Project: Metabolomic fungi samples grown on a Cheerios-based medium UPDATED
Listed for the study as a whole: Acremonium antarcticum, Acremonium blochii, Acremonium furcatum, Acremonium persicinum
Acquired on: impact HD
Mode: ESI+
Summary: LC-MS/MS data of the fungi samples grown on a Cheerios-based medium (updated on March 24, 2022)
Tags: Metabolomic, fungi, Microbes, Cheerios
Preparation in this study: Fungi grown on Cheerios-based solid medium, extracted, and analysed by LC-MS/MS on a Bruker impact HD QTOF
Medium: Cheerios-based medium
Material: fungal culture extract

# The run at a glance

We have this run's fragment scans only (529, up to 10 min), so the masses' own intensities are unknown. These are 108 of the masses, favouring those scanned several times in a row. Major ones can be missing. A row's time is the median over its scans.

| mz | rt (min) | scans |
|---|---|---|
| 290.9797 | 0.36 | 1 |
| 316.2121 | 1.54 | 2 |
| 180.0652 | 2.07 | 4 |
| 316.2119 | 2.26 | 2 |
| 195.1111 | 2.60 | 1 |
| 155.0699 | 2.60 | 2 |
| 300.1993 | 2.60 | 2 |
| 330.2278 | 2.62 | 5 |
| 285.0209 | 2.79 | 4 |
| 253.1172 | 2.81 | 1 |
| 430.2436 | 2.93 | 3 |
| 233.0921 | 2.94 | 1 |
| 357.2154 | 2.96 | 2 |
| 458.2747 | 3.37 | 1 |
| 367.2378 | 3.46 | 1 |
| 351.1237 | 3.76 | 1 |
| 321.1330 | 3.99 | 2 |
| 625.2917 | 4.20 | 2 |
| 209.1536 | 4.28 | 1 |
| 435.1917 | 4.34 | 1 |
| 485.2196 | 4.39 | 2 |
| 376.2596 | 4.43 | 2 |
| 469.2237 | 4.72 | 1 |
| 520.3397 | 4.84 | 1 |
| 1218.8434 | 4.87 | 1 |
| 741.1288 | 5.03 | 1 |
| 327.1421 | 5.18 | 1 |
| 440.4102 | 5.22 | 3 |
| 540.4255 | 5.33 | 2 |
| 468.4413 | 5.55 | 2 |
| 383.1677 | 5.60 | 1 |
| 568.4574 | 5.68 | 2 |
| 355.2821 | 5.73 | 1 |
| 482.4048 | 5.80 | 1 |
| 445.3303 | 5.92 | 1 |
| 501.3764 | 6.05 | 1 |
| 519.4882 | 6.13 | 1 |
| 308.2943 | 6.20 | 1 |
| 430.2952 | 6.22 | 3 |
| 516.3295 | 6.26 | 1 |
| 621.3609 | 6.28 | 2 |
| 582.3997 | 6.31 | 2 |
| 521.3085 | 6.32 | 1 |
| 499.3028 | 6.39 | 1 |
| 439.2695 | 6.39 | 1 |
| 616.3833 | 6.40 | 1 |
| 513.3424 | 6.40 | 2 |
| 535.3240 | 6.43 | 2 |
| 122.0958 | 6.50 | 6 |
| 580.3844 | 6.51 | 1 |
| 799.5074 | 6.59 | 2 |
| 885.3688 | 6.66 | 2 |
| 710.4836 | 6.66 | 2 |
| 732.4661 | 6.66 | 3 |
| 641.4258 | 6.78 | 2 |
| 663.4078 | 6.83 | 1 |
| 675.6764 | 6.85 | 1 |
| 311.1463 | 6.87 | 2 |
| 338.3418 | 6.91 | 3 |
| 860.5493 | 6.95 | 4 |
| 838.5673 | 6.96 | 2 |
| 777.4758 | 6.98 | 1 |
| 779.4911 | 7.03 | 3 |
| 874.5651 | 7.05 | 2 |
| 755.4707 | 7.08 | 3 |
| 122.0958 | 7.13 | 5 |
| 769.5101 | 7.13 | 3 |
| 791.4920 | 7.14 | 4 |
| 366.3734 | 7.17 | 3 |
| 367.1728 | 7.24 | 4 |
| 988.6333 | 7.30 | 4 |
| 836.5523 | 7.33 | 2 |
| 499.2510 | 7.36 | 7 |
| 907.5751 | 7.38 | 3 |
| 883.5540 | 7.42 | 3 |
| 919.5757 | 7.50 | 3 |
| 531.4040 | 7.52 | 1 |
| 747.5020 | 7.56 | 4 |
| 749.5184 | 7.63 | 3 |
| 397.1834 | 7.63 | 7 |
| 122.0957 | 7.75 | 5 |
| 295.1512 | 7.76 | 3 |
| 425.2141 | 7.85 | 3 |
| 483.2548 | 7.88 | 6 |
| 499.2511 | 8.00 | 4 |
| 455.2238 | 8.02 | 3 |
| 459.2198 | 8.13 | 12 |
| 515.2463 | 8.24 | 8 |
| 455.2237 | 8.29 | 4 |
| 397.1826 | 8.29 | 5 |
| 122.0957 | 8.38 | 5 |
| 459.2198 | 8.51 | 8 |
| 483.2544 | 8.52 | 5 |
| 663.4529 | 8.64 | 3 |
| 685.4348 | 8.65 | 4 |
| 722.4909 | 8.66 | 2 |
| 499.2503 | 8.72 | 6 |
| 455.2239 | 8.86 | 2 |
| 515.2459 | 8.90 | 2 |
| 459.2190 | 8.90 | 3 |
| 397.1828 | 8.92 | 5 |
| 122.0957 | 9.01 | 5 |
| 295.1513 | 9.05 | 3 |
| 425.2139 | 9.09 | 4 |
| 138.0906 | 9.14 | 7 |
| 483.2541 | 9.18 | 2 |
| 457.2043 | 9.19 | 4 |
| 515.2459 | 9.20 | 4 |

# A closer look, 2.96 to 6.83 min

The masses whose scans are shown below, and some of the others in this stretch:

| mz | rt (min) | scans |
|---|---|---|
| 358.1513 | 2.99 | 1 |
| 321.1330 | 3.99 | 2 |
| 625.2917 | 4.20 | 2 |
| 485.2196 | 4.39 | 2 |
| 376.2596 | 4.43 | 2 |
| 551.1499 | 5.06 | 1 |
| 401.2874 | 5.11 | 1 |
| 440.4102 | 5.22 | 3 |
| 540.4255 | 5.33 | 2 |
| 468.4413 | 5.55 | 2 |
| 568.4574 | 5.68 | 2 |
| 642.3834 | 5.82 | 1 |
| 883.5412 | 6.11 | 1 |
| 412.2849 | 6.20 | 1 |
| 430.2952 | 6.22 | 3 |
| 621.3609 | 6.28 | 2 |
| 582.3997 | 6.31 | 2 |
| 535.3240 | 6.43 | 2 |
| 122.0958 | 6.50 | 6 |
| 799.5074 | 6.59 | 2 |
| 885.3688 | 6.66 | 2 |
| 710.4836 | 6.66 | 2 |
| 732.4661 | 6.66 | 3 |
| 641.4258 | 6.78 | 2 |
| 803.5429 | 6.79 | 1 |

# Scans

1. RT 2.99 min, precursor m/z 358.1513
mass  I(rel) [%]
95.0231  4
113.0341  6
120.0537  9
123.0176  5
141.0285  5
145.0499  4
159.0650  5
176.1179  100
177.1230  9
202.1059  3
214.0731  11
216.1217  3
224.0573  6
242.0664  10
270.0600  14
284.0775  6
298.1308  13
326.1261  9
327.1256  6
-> Precursor loses C2H4O2 to 298.1308. No confident formula. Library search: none.

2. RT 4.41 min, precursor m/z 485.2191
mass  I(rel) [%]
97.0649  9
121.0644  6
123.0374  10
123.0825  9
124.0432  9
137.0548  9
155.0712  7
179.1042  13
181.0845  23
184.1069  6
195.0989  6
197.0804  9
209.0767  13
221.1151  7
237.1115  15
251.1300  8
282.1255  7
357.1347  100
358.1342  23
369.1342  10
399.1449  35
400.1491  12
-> Likely formula C28H28N4O4 ([M+H]+, ion C28H29N4O4+). Estimated probability 0.91. Likely class: Indoles and derivatives. A better scan would help confirm this.
Candidates for C28H28N4O4 [M+H]+, with the chance of each: 5-N-Acetyl-15b-hydroxyardeemin, C=CC(C)(C)C12CC3(O)c4nc5ccccc5c(=O)n4C(C)C(=O)N3C1N(C(C)=O)c1ccccc12: 0.44 | 5-N-acetyl-16alpha-hydroxyardeemin, C=CC(C)(C)C12c3ccccc3N(C(C)=O)C1N1C(=O)C(C)n3c(nc4ccccc4c3=O)C1C2O: 0.13 | not listed: 0.43
Peaks: 399.1449 C23H19N4O3+ (C5H10O lost) | 369.1342 C22H17N4O2+ (C6H12O2 lost) | 358.1342 C25H16N3+ | 357.1347 C21H17N4O2+ (C7H12O2 lost) | 282.1255 C21H16N+ | 184.1069 C8H14N3O2+ | 179.1042 C9H13N3O+• | 155.0712 C8H11O3+ | 121.0644 C8H9O+ | 97.0649 C6H9O+

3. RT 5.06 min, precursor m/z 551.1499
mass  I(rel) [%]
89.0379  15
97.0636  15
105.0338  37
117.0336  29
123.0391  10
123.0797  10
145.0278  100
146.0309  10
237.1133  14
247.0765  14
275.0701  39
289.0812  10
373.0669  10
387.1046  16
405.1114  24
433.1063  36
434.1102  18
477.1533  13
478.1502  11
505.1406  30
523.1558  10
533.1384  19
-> Likely formula C36H22O6 ([M+H]+, ion C36H23O6+). Estimated probability 0.85.
Peaks: 533.1384 C36H21O5+ (H2O lost) | 523.1558 C35H23O5+ (CO lost) | 505.1406 C35H21O4+ (CH2O2 lost) | 433.1063 C28H17O5+ (C8H6O lost) | 405.1114 C27H17O4+ (C9H6O2 lost) | 275.0701 C18H11O3+ | 247.0765 C17H11O2+ | 145.0278 C9H5O2+ | 117.0336 C8H5O+ | 105.0338 C7H5O+ | 89.0379 C7H5+

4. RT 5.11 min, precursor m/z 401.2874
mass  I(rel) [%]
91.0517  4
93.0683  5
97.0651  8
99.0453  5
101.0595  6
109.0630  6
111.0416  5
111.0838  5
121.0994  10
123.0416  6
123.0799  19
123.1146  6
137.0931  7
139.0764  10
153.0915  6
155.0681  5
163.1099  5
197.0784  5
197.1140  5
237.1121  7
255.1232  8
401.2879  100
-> Low-mass fragments fit 97.0651 C6H9O+. No confident formula. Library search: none.

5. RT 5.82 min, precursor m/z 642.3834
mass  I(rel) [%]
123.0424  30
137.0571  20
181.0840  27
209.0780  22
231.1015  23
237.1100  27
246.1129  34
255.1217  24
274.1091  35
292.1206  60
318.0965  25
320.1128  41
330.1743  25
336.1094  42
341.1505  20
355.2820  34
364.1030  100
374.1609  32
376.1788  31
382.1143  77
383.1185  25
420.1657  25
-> Ion formula probably C33H56NO11+. This spectrum alone may not be enough to confirm it.

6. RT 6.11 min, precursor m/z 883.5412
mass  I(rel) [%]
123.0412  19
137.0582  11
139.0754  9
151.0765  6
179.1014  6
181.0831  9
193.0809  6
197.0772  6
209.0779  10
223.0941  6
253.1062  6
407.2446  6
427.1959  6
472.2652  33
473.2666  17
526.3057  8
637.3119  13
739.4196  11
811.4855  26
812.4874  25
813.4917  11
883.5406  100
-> No confident formula. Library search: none.

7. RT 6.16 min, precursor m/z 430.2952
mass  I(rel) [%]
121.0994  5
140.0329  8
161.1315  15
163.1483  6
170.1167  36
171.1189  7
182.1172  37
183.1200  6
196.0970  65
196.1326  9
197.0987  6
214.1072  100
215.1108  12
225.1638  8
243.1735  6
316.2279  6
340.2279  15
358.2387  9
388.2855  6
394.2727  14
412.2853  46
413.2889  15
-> C26H39NO4, [M+H]+, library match (level 2). SMILES CCC(C)c1c(O)c(C(=O)C2C3C(C)CC(C)CC3C=CC2C2(C)OC2C)c(O)n1C.
Peaks: 412.2853 C26H38NO3+ (H2O lost) | 394.2727 C26H36NO2+ (2 H2O lost) | 388.2855 C24H38NO3+ (C2H2O lost) | 358.2387 C22H32NO3+ (C4H8O lost) | 340.2279 C22H30NO2+ (C4H10O2 lost) | 316.2279 C20H30NO2+ (C6H10O2 lost) | 243.1735 C17H23O+ (C9H17NO3 lost) | 225.1638 C17H21+ | 214.1072 C10H16NO4+ | 196.1326 C11H18NO2+ | 196.0970 C10H14NO3+ | 182.1172 C10H16NO2+ | 170.1167 C9H16NO2+ | 163.1483 C12H19+ | 161.1315 C12H17+ | 140.0329 C6H6NO3+

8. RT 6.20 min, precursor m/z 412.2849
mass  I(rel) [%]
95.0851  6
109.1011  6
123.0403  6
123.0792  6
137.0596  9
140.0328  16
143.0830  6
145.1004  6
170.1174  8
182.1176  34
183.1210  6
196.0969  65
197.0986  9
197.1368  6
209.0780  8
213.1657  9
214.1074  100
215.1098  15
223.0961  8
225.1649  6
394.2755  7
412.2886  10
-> Appears at about the same time as scan 7, and together they fit one molecule, C26H39NO4, as [M+H]+ there and [M+H-H2O]+ here. So this ion is probably C26H38NO3+.

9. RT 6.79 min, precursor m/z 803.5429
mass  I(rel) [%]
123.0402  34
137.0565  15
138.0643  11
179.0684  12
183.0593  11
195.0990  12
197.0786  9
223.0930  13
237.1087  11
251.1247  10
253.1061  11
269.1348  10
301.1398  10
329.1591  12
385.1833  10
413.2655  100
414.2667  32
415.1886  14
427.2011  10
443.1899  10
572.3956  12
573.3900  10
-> Ion formula probably C48H76NaO8+. Estimated probability 0.54.
Peaks: 329.1591 C16H25O7+ | 301.1398 C16H22NaO4+ | 269.1348 C12H22NaO5+ | 253.1061 C13H17O5+ | 251.1247 C12H20NaO4+ | 223.0930 C10H16NaO4+ | 197.0786 C8H14NaO4+ | 179.0684 C8H12NaO3+

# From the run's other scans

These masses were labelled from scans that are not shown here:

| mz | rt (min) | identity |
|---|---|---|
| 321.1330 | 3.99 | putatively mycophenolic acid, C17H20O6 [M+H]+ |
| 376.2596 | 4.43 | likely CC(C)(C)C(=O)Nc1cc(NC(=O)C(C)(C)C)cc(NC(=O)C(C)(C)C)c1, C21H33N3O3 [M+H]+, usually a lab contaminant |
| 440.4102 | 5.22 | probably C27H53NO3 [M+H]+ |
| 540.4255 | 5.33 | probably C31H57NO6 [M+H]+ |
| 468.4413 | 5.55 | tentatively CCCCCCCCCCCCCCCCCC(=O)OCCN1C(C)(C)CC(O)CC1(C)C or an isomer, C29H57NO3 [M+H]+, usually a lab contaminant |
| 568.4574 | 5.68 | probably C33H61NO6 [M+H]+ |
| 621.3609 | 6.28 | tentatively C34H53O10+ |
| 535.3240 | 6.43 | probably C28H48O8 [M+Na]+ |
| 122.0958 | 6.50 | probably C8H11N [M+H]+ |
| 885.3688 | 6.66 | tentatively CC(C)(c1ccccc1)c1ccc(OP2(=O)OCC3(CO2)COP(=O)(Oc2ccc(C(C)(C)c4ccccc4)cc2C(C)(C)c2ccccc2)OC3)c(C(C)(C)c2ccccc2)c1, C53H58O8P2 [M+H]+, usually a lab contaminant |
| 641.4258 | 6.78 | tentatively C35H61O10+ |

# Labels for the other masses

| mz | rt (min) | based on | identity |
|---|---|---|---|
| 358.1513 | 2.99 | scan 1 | no label |
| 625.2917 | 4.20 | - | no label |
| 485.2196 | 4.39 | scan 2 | probably C28H28N4O4 [M+H]+ |
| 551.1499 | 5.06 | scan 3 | probably C36H22O6 [M+H]+ |
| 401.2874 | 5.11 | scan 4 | no label |
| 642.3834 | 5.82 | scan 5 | tentatively C33H56NO11+ |
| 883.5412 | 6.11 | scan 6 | no label |
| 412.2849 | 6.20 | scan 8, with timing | probably [M+H-H2O]+ of the molecule that gives 430.2952 (C26H39NO4) |
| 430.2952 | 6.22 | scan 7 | putatively CCC(C)c1c(O)c(C(=O)C2C3C(C)CC(C)CC3C=CC2C2(C)OC2C)c(O)n1C, C26H39NO4 [M+H]+ |
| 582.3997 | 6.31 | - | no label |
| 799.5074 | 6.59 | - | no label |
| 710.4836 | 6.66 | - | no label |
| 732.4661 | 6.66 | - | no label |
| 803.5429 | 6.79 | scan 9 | tentatively C48H76NaO8+ |

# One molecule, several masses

- At 6.22 min, 2 masses probably come from one molecule, putatively CCC(C)c1c(O)c(C(=O)C2C3C(C)CC(C)CC3C=CC2C2(C)OC2C)c(O)n1C (C26H39NO4): 430.2952 [M+H]+ and 412.2849 [M+H-H2O]+.